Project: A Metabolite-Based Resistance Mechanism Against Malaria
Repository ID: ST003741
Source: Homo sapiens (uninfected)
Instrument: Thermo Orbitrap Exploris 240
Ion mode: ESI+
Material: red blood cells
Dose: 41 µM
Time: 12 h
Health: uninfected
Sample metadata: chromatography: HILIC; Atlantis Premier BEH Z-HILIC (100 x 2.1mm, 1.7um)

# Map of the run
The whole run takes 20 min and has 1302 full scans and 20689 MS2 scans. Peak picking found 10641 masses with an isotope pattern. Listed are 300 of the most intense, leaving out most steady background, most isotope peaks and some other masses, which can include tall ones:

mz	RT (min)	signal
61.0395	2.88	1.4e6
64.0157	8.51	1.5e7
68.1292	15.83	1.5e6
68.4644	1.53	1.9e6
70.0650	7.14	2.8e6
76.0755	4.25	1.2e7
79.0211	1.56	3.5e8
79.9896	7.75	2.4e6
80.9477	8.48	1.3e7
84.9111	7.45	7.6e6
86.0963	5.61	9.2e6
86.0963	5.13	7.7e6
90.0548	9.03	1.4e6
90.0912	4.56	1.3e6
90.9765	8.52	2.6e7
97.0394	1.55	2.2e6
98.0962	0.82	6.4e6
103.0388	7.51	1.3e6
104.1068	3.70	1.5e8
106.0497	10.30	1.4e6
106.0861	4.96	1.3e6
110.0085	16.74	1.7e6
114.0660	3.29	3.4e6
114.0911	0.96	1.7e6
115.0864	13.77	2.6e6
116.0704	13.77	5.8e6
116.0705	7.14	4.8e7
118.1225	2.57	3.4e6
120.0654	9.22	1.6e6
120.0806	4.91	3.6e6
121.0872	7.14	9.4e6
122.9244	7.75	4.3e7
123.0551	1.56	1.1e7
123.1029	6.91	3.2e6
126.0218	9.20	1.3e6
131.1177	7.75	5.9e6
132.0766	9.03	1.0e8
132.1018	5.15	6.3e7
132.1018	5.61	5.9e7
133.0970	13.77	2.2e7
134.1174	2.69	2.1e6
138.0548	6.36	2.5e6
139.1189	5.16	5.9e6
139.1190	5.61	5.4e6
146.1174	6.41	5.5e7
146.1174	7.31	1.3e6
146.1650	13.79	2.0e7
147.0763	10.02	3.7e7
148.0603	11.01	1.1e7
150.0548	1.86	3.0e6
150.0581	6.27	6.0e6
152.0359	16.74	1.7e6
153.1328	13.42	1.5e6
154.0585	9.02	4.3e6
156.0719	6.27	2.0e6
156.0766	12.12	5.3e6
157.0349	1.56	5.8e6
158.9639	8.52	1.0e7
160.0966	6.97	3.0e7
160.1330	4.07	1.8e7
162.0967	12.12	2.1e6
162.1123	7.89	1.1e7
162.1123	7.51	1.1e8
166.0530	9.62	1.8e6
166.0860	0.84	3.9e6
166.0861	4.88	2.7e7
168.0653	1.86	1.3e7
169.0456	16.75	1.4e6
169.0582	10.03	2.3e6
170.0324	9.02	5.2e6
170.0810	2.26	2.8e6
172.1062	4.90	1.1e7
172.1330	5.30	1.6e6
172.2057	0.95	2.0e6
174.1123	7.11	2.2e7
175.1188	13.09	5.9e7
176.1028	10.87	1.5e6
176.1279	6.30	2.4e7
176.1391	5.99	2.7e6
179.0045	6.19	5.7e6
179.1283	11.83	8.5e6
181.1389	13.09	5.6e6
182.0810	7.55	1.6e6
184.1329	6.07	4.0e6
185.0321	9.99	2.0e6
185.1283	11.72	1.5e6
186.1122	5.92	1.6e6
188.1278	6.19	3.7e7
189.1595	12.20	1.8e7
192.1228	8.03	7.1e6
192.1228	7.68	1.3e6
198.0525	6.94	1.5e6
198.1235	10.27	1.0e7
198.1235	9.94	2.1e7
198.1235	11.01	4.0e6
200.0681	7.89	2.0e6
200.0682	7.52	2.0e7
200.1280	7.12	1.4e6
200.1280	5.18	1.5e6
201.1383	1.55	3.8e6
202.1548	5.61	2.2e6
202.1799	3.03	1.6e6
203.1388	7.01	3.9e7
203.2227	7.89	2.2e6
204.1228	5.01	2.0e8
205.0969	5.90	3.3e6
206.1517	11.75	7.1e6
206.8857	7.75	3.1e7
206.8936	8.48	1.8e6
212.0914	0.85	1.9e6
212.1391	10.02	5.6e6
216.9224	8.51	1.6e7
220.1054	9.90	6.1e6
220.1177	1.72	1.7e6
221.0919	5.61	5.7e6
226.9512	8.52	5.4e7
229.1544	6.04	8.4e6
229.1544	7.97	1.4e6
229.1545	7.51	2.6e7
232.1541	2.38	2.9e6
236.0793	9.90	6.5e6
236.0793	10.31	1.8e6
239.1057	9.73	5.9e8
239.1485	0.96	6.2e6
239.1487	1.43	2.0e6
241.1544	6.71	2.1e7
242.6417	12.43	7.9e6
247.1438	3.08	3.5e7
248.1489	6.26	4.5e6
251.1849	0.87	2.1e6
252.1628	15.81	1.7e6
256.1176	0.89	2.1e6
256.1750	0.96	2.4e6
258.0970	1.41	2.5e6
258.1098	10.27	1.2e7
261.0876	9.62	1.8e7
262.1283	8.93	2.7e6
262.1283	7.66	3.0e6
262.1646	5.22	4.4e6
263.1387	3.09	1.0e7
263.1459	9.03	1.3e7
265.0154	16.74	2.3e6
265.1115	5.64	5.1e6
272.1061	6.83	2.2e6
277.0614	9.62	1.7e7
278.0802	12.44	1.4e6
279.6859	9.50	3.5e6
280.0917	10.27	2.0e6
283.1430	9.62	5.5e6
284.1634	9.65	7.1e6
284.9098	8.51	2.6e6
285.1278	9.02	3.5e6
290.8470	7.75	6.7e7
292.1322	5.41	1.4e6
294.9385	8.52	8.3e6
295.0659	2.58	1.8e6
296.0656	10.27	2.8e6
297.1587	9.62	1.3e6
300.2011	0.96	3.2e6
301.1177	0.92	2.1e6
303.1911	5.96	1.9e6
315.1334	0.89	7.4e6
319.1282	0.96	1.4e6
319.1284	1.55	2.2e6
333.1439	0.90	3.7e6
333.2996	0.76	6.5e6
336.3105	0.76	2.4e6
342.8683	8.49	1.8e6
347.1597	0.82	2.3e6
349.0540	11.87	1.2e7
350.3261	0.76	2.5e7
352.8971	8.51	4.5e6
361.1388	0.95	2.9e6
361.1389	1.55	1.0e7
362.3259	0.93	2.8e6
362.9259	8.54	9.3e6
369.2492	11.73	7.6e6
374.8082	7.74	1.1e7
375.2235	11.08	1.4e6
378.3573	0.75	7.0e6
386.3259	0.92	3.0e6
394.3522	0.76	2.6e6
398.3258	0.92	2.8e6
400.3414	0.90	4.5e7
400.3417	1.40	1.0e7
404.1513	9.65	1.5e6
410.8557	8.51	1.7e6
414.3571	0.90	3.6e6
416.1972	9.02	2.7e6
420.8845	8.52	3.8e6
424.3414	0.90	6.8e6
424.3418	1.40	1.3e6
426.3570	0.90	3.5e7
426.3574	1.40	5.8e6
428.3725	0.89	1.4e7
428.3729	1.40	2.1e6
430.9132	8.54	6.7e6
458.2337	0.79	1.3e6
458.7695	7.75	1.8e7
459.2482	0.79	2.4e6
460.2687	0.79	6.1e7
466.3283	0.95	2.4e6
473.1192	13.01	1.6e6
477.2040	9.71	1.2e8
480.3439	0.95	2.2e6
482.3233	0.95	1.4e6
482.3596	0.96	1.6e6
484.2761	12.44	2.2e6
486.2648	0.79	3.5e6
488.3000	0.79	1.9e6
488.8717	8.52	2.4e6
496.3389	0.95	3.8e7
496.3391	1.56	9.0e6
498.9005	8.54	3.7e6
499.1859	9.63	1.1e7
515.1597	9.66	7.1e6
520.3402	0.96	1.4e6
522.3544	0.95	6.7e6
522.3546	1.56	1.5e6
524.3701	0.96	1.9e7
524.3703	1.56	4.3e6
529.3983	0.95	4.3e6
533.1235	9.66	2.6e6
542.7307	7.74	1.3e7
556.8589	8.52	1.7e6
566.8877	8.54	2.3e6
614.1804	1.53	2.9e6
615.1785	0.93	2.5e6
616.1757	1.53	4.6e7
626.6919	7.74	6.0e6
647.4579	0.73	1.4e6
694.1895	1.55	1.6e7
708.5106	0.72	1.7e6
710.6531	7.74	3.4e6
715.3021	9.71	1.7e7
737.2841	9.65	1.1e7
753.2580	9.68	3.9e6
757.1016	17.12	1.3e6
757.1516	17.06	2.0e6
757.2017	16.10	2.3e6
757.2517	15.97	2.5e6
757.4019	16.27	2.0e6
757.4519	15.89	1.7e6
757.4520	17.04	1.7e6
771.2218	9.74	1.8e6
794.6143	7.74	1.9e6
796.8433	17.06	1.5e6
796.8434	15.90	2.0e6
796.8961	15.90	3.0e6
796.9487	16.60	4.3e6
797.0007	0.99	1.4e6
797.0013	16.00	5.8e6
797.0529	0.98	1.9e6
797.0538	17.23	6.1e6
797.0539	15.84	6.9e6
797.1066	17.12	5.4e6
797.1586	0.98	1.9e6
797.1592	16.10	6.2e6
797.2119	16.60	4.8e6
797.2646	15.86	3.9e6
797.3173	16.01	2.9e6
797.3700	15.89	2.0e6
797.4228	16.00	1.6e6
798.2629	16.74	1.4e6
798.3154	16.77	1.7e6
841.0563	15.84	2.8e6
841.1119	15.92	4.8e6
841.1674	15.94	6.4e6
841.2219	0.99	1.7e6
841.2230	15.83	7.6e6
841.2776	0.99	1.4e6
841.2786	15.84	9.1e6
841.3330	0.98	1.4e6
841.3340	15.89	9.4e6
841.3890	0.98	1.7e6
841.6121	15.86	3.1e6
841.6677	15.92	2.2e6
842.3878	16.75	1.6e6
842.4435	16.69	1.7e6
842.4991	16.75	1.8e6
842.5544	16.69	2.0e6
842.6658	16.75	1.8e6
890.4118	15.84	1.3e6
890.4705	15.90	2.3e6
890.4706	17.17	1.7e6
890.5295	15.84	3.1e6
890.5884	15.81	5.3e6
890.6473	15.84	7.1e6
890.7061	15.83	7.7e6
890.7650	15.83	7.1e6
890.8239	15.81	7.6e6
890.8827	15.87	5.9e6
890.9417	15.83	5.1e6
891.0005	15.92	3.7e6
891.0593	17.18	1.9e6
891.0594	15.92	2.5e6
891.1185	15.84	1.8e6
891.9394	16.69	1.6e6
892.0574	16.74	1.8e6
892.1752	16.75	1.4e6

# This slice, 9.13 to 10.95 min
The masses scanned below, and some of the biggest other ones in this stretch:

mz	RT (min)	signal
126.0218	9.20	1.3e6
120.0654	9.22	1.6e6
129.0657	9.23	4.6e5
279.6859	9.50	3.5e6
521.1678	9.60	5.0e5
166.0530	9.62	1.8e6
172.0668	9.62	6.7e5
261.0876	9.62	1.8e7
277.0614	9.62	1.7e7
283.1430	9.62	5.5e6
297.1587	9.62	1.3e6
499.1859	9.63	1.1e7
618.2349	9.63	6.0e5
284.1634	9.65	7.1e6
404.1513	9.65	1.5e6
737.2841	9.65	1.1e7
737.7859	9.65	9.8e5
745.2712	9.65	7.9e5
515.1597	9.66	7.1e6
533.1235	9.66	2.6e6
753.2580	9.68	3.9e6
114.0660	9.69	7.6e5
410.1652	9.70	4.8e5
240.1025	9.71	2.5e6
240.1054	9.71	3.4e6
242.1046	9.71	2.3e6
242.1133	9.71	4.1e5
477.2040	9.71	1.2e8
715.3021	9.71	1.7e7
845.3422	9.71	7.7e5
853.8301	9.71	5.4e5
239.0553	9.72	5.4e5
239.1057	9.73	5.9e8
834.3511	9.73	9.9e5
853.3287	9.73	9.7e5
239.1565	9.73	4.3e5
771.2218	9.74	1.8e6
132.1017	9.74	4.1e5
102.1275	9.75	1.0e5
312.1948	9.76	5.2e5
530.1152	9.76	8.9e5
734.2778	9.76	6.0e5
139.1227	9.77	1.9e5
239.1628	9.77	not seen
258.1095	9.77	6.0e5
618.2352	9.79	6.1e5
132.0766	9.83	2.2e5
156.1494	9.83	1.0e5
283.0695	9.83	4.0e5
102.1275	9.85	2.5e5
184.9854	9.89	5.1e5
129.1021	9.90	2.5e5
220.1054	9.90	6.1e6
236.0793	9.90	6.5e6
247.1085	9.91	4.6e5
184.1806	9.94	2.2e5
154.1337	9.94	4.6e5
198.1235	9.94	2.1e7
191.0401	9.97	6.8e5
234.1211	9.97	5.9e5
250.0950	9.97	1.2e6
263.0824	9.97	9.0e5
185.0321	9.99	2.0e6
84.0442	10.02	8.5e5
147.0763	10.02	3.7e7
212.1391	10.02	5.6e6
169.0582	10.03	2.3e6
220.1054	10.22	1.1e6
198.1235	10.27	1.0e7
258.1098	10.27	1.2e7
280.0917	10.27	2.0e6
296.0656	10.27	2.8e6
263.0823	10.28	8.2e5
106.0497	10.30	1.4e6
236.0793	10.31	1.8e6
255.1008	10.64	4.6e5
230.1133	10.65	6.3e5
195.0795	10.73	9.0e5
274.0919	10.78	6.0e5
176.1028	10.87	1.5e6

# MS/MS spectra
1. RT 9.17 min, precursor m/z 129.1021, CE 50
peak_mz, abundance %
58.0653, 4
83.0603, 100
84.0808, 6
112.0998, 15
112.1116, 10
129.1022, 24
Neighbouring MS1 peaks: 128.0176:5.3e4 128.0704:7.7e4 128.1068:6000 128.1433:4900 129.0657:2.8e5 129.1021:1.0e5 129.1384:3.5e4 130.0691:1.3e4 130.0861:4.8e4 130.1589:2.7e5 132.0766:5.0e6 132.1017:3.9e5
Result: Ion C6H13N2O+, likely [M+H]+ of C6H12N2O; structure open. Confidence 0.84. The spectrum may be mixed.
Peak formulas, by exact mass:
  129.1022 precursor
  84.0808 C5H10N+ loss of CH3NO
  83.0603 C4H7N2+ loss of C2H6O
  58.0653 C3H8N+ loss of C3H5NO

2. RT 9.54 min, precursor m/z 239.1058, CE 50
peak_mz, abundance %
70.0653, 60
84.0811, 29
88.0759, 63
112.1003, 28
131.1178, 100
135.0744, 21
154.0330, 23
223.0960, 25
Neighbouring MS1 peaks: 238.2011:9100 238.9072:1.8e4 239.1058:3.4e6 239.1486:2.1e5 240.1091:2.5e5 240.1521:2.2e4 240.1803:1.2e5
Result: [M+H]+ of C8H18N2O4S, probably 4-(2-Hydroxyethyl)-1-piperazineethanesulfonic acid, O=S(=O)(O)CCN1CCN(CCO)CC1. Confidence 0.79. Likely class: Diazinanes.
Peak formulas, by exact mass:
  154.0330 C7H8NOS+
  131.1178 C6H15N2O+
  88.0759 C4H10NO+
  84.0811 C5H10N+
  70.0653 C4H8N+
Candidates for C8H18N2O4S [M+H]+, with the chance of each:
  79% 4-(2-Hydroxyethyl)-1-piperazineethanesulfonic acid, O=S(=O)(O)CCN1CCN(CCO)CC1
  21% other

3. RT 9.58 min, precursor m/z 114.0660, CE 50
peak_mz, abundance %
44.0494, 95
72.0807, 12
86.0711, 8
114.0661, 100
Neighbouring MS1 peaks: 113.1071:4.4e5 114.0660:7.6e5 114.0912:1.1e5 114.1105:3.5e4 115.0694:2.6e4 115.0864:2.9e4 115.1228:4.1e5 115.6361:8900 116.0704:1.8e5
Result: [M+H]+ of C4H7N3O, probably Creatinine, CN1CC(=O)NC1=N. Confidence 0.87. Likely class: Carboxylic acids and derivatives.
Peak formulas, by exact mass:
  114.0661 precursor
  86.0711 C3H8N3+ loss of CO
  44.0494 C2H6N+ loss of C2H2N2O
Candidates for C4H7N3O [M+H]+, with the chance of each:
  87% Creatinine, CN1CC(=O)NC1=N
  13% other

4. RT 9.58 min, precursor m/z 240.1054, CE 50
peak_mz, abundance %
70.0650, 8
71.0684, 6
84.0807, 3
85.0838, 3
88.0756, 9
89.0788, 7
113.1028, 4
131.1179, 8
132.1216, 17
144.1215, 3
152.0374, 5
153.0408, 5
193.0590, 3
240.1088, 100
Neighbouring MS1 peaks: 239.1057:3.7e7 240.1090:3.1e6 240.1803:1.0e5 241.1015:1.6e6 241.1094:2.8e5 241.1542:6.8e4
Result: Fragments with one fitting formula: 88.0756 C4H10NO+, 84.0807 C5H10N+, 70.0650 C4H8N+. Commonly read as 84.0807 (lysine or pipecolate immonium), 70.0650 (proline immonium), though other structures fit. The spectrum may be mixed.

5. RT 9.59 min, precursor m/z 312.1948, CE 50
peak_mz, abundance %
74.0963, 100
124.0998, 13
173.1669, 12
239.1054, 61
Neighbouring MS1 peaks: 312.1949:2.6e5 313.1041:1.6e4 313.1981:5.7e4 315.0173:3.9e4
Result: Ion formula probably C20H26NO2+. This scan alone may not settle the call. Confidence 0.88.
Peak formulas, by exact mass:
  74.0963 C4H12N+
Candidates for C20H25NO2 [M+H]+, with the chance of each:
  12% 4-(diethylamino)-2,2-diphenylbutanoic acid, CCN(CC)CCC(C(=O)O)(c1ccccc1)c1ccccc1
  88% other

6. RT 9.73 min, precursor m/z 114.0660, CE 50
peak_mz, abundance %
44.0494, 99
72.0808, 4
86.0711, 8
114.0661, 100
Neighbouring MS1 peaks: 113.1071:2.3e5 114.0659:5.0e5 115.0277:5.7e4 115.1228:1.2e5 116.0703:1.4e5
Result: [M+H]+ of C4H7N3O, probably Creatinine, CN1CC(=O)NC1=N. Confidence 0.87. Likely class: Carboxylic acids and derivatives.
Peak formulas, by exact mass:
  114.0661 precursor
  86.0711 C3H8N3+ loss of CO
  44.0494 C2H6N+ loss of C2H2N2O
Candidates for C4H7N3O [M+H]+, with the chance of each:
  87% Creatinine, CN1CC(=O)NC1=N
  13% other

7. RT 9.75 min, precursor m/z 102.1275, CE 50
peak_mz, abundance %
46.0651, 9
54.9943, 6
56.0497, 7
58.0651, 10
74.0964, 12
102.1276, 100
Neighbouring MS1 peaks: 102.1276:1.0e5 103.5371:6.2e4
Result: Ion C6H16N+, likely [M+H]+ of C6H15N; structure open. Confidence 0.88. Likely class: Organonitrogen compounds.
Peak formulas, by exact mass:
  102.1276 precursor
  74.0964 C4H12N+ loss of C2H4
  58.0651 C3H8N+ loss of C3H8
  46.0651 C2H8N+ loss of C4H8
Candidates for C6H15N [M+H]+, with the chance of each:
  41% Triethylamine, CCN(CC)CC
  20% hexylamine, CCCCCCN
  7% methanidyl(pentan-2-yl)azanium, [CH2-][NH2+]C(C)CCC
  32% other

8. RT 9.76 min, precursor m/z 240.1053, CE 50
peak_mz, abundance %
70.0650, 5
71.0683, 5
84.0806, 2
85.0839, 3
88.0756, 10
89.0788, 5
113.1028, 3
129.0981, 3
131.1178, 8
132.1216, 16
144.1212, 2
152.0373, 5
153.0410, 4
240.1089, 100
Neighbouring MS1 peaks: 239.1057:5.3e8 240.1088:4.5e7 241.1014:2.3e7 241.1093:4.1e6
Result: Fragments with one fitting formula: 88.0756 C4H10NO+, 84.0806 C5H10N+, 70.0650 C4H8N+. Commonly read as 70.0650 (proline immonium), though other structures fit. The spectrum may be mixed.

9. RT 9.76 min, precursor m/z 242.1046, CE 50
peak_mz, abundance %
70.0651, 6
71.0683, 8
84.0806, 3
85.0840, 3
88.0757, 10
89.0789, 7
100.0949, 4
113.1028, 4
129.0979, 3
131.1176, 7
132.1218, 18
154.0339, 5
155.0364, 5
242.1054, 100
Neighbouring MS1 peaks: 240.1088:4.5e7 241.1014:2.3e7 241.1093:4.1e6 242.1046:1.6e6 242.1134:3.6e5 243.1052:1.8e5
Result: Fragments with one fitting formula: 88.0757 C4H10NO+, 84.0806 C5H10N+, 70.0651 C4H8N+. Commonly read as 84.0806 (lysine or pipecolate immonium), 70.0651 (proline immonium), though other structures fit.

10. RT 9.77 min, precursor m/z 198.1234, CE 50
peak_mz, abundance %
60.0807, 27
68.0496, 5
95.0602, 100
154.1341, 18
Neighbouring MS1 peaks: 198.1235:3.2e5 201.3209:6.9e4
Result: [M+H]+ of C9H15N3O2, probably Hercynine, C[N+](C)(C)C(Cc1cnc[nH]1)C(=O)[O-]. Confidence 0.71. Likely class: Carboxylic acids and derivatives.
Peak formulas, by exact mass:
  154.1341 C8H16N3+ loss of CO2
  95.0602 C5H7N2+
  68.0496 C4H6N+
  60.0807 C3H10N+ protonated trimethylamine
Candidates for C9H15N3O2 [M+H]+, with the chance of each:
  71% Hercynine, C[N+](C)(C)C(Cc1cnc[nH]1)C(=O)[O-]
  29% other

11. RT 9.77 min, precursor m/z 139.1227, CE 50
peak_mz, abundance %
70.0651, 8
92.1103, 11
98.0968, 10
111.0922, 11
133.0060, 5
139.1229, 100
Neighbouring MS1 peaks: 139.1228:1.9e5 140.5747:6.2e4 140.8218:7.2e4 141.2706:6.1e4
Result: Composition C8H15N2+; not identified further. Confidence 0.99.
Peak formulas, by exact mass:
  139.1229 precursor
  111.0922 C6H11N2+ loss of C2H4
  98.0968 C6H12N+ loss of C2H3N
  70.0651 C4H8N+ loss of C4H7N

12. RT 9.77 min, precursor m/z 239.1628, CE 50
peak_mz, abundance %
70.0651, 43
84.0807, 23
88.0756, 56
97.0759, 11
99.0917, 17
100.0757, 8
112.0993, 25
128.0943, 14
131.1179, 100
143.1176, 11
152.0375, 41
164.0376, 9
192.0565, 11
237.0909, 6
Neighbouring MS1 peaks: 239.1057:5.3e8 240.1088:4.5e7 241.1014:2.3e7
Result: Fragments with one fitting formula: 131.1179 C6H15N2O+, 88.0756 C4H10NO+.

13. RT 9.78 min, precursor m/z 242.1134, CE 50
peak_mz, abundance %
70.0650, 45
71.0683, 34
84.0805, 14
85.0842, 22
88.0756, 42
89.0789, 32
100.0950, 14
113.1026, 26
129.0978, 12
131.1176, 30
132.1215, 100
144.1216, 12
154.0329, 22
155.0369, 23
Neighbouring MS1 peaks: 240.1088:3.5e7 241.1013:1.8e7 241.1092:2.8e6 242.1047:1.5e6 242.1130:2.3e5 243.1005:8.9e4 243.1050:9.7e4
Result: Fragments with one fitting formula: 131.1176 C6H15N2O+, 88.0756 C4H10NO+, 84.0805 C5H10N+, 70.0650 C4H8N+. Commonly read as 70.0650 (proline immonium), though other structures fit. The spectrum may be mixed.

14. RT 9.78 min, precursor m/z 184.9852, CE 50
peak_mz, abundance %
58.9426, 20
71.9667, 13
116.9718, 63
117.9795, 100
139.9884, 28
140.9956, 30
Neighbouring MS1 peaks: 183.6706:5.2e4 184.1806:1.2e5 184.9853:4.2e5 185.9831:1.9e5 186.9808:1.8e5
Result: Reads as inorganic or metal-containing ion. Confidence 0.80.

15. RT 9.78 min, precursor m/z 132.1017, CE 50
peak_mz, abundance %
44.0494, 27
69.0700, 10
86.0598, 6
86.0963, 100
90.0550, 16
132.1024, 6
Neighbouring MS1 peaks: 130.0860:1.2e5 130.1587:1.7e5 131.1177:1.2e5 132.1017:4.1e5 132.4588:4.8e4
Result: [M+H]+ of C6H13NO2; probably Leucine, CC(C)CC(N)C(=O)O or a near isomer. Confidence 0.81. Likely class: Carboxylic acids and derivatives.
Peak formulas, by exact mass:
  132.1024 precursor
  90.0550 C3H8NO2+ loss of C3H6
  86.0963 C5H12N+ loss of CH2O2
  86.0598 C4H8NO+ loss of C2H6O
  69.0700 C5H9+ loss of CH5NO2
  44.0494 C2H6N+ loss of C4H8O2

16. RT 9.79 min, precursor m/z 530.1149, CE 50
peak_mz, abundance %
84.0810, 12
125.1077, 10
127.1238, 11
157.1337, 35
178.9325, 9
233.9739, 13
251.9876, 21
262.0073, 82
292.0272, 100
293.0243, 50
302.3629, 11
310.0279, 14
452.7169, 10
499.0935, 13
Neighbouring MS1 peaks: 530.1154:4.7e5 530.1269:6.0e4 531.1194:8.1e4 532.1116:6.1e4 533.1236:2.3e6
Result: Fragments with one fitting formula: 157.1337 C8H17N2O+, 125.1077 C7H13N2+, 84.0810 C5H10N+.

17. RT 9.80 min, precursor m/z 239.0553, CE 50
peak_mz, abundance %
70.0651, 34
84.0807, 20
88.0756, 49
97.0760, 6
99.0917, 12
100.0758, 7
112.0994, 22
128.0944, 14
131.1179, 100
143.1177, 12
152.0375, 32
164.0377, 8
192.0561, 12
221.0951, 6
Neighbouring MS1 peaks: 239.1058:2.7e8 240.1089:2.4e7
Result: Fragments with one fitting formula: 88.0756 C4H10NO+. The spectrum may be mixed.

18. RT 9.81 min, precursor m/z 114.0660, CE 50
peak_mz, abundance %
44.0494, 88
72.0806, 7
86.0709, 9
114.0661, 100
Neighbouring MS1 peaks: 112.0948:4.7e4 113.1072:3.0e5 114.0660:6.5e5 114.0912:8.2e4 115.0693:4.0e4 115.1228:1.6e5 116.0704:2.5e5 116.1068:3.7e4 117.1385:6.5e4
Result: [M+H]+ of C4H7N3O, probably Creatinine, CN1CC(=O)NC1=N. Confidence 0.87. Likely class: Carboxylic acids and derivatives.
Peak formulas, by exact mass:
  114.0661 precursor
  86.0709 C3H8N3+ loss of CO
  44.0494 C2H6N+ loss of C2H2N2O
Candidates for C4H7N3O [M+H]+, with the chance of each:
  87% Creatinine, CN1CC(=O)NC1=N
  13% other

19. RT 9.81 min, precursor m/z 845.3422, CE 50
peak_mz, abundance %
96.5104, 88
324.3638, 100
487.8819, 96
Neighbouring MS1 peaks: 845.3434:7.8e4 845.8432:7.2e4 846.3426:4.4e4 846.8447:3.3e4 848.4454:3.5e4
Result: Reads as multiply charged ion. Another ion of the same compound would help confirm this. Confidence 0.90.

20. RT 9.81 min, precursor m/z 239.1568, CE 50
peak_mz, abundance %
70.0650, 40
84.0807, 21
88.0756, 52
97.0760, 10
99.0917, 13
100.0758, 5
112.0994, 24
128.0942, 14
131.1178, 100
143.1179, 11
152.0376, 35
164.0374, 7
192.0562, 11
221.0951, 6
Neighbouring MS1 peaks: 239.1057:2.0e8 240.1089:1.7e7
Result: Fragments with one fitting formula: 99.0917 C5H11N2+, 97.0760 C5H9N2+, 84.0807 C5H10N+, 70.0650 C4H8N+. Commonly read as 84.0807 (lysine or pipecolate immonium), 70.0650 (proline immonium), though other structures fit. The spectrum may be mixed.

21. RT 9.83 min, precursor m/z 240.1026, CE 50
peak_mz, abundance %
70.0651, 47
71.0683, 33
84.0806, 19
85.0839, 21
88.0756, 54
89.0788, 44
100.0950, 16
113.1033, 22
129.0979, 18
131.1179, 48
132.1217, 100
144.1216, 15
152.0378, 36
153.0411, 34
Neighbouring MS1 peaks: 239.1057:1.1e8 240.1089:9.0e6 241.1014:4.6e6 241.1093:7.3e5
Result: Fragments with one fitting formula: 131.1179 C6H15N2O+, 88.0756 C4H10NO+, 84.0806 C5H10N+, 70.0651 C4H8N+. Commonly read as 84.0806 (lysine or pipecolate immonium), 70.0651 (proline immonium), though other structures fit. The spectrum may be mixed.

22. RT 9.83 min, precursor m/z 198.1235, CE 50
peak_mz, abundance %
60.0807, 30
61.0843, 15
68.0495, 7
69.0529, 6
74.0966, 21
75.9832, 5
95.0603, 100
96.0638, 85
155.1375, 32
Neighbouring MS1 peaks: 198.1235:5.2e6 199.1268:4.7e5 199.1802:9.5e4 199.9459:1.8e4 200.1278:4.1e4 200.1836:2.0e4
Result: Ion formula probably C9H16N3O2+. Confidence 0.72.
Peak formulas, by exact mass:
  95.0603 C5H7N2+
  74.0966 C4H12N+
  68.0495 C4H6N+
  60.0807 C3H10N+
Candidates for C9H15N3O2 [M+H]+, with the chance of each:
  43% Hercynine, C[N+](C)(C)C(Cc1cnc[nH]1)C(=O)[O-]
  57% other

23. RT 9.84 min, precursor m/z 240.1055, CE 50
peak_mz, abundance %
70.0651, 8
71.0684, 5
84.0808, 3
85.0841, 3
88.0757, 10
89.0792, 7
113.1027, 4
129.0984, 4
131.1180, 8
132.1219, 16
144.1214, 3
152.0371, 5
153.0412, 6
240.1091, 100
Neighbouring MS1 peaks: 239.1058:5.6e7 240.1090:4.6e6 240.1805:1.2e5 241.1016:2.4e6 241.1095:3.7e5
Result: Fragments with one fitting formula: 88.0757 C4H10NO+, 84.0808 C5H10N+, 70.0651 C4H8N+. Commonly read as 84.0808 (lysine or pipecolate immonium), 70.0651 (proline immonium), though other structures fit. The spectrum may be mixed.

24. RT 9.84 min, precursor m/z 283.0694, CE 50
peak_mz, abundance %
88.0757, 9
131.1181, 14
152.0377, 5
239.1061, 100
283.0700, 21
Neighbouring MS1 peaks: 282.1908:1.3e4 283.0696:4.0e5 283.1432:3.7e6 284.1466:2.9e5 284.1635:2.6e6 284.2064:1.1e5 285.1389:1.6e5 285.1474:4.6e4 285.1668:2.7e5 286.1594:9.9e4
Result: Fragments with one fitting formula: 131.1181 C6H15N2O+, 88.0757 C4H10NO+. The spectrum may be mixed.

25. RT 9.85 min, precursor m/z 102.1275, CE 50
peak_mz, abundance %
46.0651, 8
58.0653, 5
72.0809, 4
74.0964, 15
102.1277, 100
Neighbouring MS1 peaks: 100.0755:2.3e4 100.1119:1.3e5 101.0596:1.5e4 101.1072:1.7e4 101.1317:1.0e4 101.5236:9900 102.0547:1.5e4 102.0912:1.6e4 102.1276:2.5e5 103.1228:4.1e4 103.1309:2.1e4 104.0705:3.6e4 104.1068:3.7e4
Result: [M+H]+ of C6H15N, probably Triethylamine, CCN(CC)CC. Confidence 0.71. Likely class: Organonitrogen compounds.
Peak formulas, by exact mass:
  102.1277 precursor
  74.0964 C4H12N+ loss of C2H4
  72.0809 C4H10N+ loss of C2H6
  58.0653 C3H8N+ loss of C3H8
  46.0651 C2H8N+ loss of C4H8
Candidates for C6H15N [M+H]+, with the chance of each:
  71% Triethylamine, CCN(CC)CC
  29% other

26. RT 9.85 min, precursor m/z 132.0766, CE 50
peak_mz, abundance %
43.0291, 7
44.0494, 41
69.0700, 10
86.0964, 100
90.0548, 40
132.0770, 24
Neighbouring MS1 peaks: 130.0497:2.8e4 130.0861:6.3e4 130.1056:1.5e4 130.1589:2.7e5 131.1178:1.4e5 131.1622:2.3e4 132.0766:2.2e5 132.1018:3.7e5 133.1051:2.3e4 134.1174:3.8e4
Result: Composition C4H10N3O2+; not identified further. The spectrum may be mixed.

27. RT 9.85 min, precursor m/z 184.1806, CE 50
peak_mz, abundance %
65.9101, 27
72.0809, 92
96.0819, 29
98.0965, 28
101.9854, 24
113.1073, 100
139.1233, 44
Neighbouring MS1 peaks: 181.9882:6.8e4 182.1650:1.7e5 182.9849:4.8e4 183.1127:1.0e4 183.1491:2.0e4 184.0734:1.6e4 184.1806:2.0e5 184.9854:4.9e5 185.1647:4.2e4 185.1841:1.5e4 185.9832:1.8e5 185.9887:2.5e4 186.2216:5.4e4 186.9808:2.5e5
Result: Ion C10H22N3+, likely [M+H]+ of C10H21N3; structure open. Confidence 0.88.
Peak formulas, by exact mass:
  139.1233 C8H15N2+ loss of C2H7N
  113.1073 C6H13N2+ loss of C4H9N
  98.0965 C6H12N+ loss of C4H10N2
  72.0809 C4H10N+
Candidates for C10H21N3 [M+H]+, with the chance of each:
  18% N'-(3,4,5,6-tetrahydro-2H-azepin-7-yl)butane-1,4-diamine, NCCCCNC1=NCCCCC1
  82% other

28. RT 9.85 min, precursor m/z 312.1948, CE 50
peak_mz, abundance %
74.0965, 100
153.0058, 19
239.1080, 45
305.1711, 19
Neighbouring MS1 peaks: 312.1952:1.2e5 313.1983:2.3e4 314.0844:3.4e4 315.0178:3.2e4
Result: Ion C20H26NO2+, likely [M+H]+ of C20H25NO2; structure open. This scan alone may not settle the call. Confidence 0.71.
Peak formulas, by exact mass:
  74.0965 C4H12N+
Candidates for C20H25NO2 [M+H]+, with the chance of each:
  39% Adiphenine, CCN(CC)CCOC(=O)C(c1ccccc1)c1ccccc1
  61% other

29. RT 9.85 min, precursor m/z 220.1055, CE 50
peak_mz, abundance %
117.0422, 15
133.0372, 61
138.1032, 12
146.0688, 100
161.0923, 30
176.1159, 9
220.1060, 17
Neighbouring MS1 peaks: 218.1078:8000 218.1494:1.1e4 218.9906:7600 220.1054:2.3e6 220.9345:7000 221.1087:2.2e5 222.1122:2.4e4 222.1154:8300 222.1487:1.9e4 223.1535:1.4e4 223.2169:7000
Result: Elutes with scan 10, and together they fit one molecule, C9H15N3O2, as [M+H]+ there and [M+Na]+ here. [M+Na]+ of C9H15N3O2; best candidate, uncertain: Hercynine, C[N+](C)(C)C(Cc1cnc[nH]1)C(=O)[O-]. Confidence 0.58. Likely class: Carboxylic acids and derivatives.
Peak formulas, by exact mass:
  220.1060 precursor
  176.1159 C8H15N3Na+ loss of CO2
  146.0688 C6H9N3Na+ loss of C3H6O2
  138.1032 C7H12N3+ loss of C2H3NaO2
  133.0372 C5H6N2NaO+ loss of C4H9NO
  117.0422 C5H6N2Na+
Candidates for C9H15N3O2 [M+Na]+, with the chance of each:
  58% Hercynine, C[N+](C)(C)C(Cc1cnc[nH]1)C(=O)[O-]
  42% other

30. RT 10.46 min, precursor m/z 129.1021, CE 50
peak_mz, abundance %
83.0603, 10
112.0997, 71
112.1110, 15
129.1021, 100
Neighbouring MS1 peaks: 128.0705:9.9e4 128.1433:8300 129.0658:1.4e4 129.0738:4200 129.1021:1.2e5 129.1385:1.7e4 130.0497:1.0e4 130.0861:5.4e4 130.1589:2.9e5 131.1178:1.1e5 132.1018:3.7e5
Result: Composition C6H13N2O+; not identified further. Confidence 1.00.
Peak formulas, by exact mass:
  129.1021 precursor
  83.0603 C4H7N2+ loss of C2H6O
Candidates for C6H12N2O [M+H]+, with the chance of each:
  22% 1-oxido-4-aza-1-azoniabicyclo[2.2.2]octane, [O-][N+]12CCN(CC1)CC2
  4% 6-hydroxy-1,6-diazabicyclo[3.2.1]octane, ON1CN2CCCC1C2
  74% other

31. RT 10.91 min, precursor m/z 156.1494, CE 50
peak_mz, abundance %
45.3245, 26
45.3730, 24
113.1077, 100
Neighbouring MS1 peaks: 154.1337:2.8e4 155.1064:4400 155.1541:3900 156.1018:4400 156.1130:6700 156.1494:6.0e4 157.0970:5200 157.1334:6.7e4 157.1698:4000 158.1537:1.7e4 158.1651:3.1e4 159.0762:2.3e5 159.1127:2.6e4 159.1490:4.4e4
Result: Ion C8H18N3+, likely [M+H]+ of C8H17N3; structure open. This scan alone may not settle the call. Confidence 0.73.
Peak formulas, by exact mass:
  113.1077 C6H13N2+ loss of C2H5N

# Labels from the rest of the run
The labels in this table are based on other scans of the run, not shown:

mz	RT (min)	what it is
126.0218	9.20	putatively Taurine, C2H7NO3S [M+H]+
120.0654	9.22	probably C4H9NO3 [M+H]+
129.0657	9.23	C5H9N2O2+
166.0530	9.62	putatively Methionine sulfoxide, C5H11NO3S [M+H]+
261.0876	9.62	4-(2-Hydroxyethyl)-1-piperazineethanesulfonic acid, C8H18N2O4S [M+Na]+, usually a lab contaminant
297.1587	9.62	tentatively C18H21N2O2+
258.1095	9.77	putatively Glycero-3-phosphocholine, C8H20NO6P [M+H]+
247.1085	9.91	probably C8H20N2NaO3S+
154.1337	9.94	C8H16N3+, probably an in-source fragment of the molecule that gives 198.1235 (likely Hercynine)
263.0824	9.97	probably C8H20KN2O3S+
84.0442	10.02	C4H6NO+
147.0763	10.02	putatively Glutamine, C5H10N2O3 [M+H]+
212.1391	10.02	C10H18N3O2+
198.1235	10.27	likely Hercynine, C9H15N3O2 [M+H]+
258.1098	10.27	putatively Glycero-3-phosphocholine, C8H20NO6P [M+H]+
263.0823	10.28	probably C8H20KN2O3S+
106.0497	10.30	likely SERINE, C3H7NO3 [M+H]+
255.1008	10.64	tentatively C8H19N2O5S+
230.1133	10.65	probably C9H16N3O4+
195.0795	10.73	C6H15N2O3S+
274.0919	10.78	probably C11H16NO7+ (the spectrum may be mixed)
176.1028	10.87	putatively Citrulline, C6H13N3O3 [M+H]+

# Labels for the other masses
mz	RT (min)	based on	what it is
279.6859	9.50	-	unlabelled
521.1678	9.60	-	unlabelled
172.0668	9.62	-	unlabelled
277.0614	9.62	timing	probably [M+K]+ of the molecule that gives 261.0876 (C8H18N2O4S), usually a lab contaminant
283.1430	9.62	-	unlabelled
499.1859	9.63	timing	probably [2M+Na]+ of the molecule that gives 261.0876 (C8H18N2O4S), usually a lab contaminant
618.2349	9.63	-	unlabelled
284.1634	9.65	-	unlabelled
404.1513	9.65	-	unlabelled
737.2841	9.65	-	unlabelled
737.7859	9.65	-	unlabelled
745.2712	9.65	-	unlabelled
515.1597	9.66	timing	probably [2M+K]+ of the molecule that gives 261.0876 (C8H18N2O4S), usually a lab contaminant
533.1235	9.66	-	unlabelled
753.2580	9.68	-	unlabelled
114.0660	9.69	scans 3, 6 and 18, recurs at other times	likely Creatinine, C4H7N3O [M+H]+ (perhaps background, or a peak's tail)
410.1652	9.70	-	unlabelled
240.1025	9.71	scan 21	unlabelled
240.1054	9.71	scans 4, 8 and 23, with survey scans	probably an isotope peak of 239.1057
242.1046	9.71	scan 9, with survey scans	probably an isotope peak of 239.1057
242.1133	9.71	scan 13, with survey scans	probably an isotope peak of 239.1057
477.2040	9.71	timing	probably [2M+H]+ of the molecule that gives 239.1057 (C8H18N2O4S), usually a lab contaminant
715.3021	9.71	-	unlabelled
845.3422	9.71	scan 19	probably a multiply charged ion
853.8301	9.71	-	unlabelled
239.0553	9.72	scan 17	unlabelled
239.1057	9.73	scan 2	likely 4-(2-Hydroxyethyl)-1-piperazineethanesulfonic acid, C8H18N2O4S [M+H]+, usually a lab contaminant
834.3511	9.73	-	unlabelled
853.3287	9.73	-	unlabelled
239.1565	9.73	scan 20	unlabelled
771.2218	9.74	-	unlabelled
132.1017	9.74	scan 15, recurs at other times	likely Leucine or an isomer, C6H13NO2 [M+H]+ (perhaps background, or a peak's tail)
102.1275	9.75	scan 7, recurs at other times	probably C6H15N [M+H]+ (perhaps background, or a peak's tail)
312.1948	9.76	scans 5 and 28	probably C20H25NO2 [M+H]+
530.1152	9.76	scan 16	unlabelled
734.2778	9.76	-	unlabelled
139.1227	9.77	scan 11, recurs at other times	C8H15N2+ (perhaps background, or a peak's tail)
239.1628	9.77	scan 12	unlabelled
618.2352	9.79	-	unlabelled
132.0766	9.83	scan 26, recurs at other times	probably C4H10N3O2+ (the spectrum may be mixed) (perhaps background, or a peak's tail)
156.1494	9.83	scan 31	probably C8H17N3 [M+H]+
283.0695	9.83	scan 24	unlabelled
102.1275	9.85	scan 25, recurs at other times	likely Triethylamine, C6H15N [M+H]+, usually a lab contaminant (perhaps background, or a peak's tail)
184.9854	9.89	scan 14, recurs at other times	probably an inorganic or metal-containing ion (perhaps background, or a peak's tail)
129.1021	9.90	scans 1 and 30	probably C6H12N2O [M+H]+ (the spectrum may be mixed)
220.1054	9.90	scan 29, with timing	probably [M+Na]+ of the molecule that gives 198.1235 (likely Hercynine)
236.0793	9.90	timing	probably [M+K]+ of the molecule that gives 198.1235 (likely Hercynine)
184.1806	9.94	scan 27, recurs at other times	probably C10H21N3 [M+H]+ (perhaps background, or a peak's tail)
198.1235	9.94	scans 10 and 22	likely Hercynine, C9H15N3O2 [M+H]+
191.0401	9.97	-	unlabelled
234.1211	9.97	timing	probably [M+Na]+ of the molecule that gives 212.1391 (C10H17N3O2)
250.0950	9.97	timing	probably [M+K]+ of the molecule that gives 212.1391 (C10H17N3O2)
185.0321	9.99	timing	probably [M+K]+ of the molecule that gives 147.0763 (putatively Glutamine)
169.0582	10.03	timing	probably [M+Na]+ of the molecule that gives 147.0763 (putatively Glutamine)
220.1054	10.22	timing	probably [M+Na]+ of the molecule that gives 198.1235 (likely Hercynine)
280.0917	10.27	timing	probably [M+Na]+ of the molecule that gives 258.1098 (putatively Glycero-3-phosphocholine)
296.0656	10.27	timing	probably [M+K]+ of the molecule that gives 258.1098 (putatively Glycero-3-phosphocholine)
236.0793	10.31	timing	probably [M+K]+ of the molecule that gives 198.1235 (likely Hercynine)

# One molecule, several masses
- At 9.62 min, 4 masses probably come from one molecule, 4-(2-Hydroxyethyl)-1-piperazineethanesulfonic acid (C8H18N2O4S), usually a lab contaminant: 261.0876 [M+Na]+, 277.0614 [M+K]+, 499.1859 [2M+Na]+ and 515.1597 [2M+K]+.
- At 9.73 min, 2 masses probably come from one molecule, likely 4-(2-Hydroxyethyl)-1-piperazineethanesulfonic acid (C8H18N2O4S), usually a lab contaminant: 239.1057 [M+H]+ and 477.2040 [2M+H]+.
- At 9.94 min, 4 masses probably come from one molecule, likely Hercynine (C9H15N3O2): 198.1235 [M+H]+, 220.1054 [M+Na]+, 236.0793 [M+K]+ and 154.1337 fragment.
- At 10.02 min, 3 masses probably come from one molecule, putatively Glutamine (C5H10N2O3): 147.0763 [M+H]+, 169.0582 [M+Na]+ and 185.0321 [M+K]+.
- At 10.02 min, 3 masses probably come from one molecule, C10H17N3O2: 212.1391 [M+H]+, 234.1211 [M+Na]+ and 250.0950 [M+K]+.
- At 10.27 min, 3 masses probably come from one molecule, putatively Glycero-3-phosphocholine (C8H20NO6P): 258.1098 [M+H]+, 280.0917 [M+Na]+ and 296.0656 [M+K]+.
- At 10.27 min, 3 masses probably come from one molecule, likely Hercynine (C9H15N3O2): 198.1235 [M+H]+, 220.1054 [M+Na]+ and 236.0793 [M+K]+.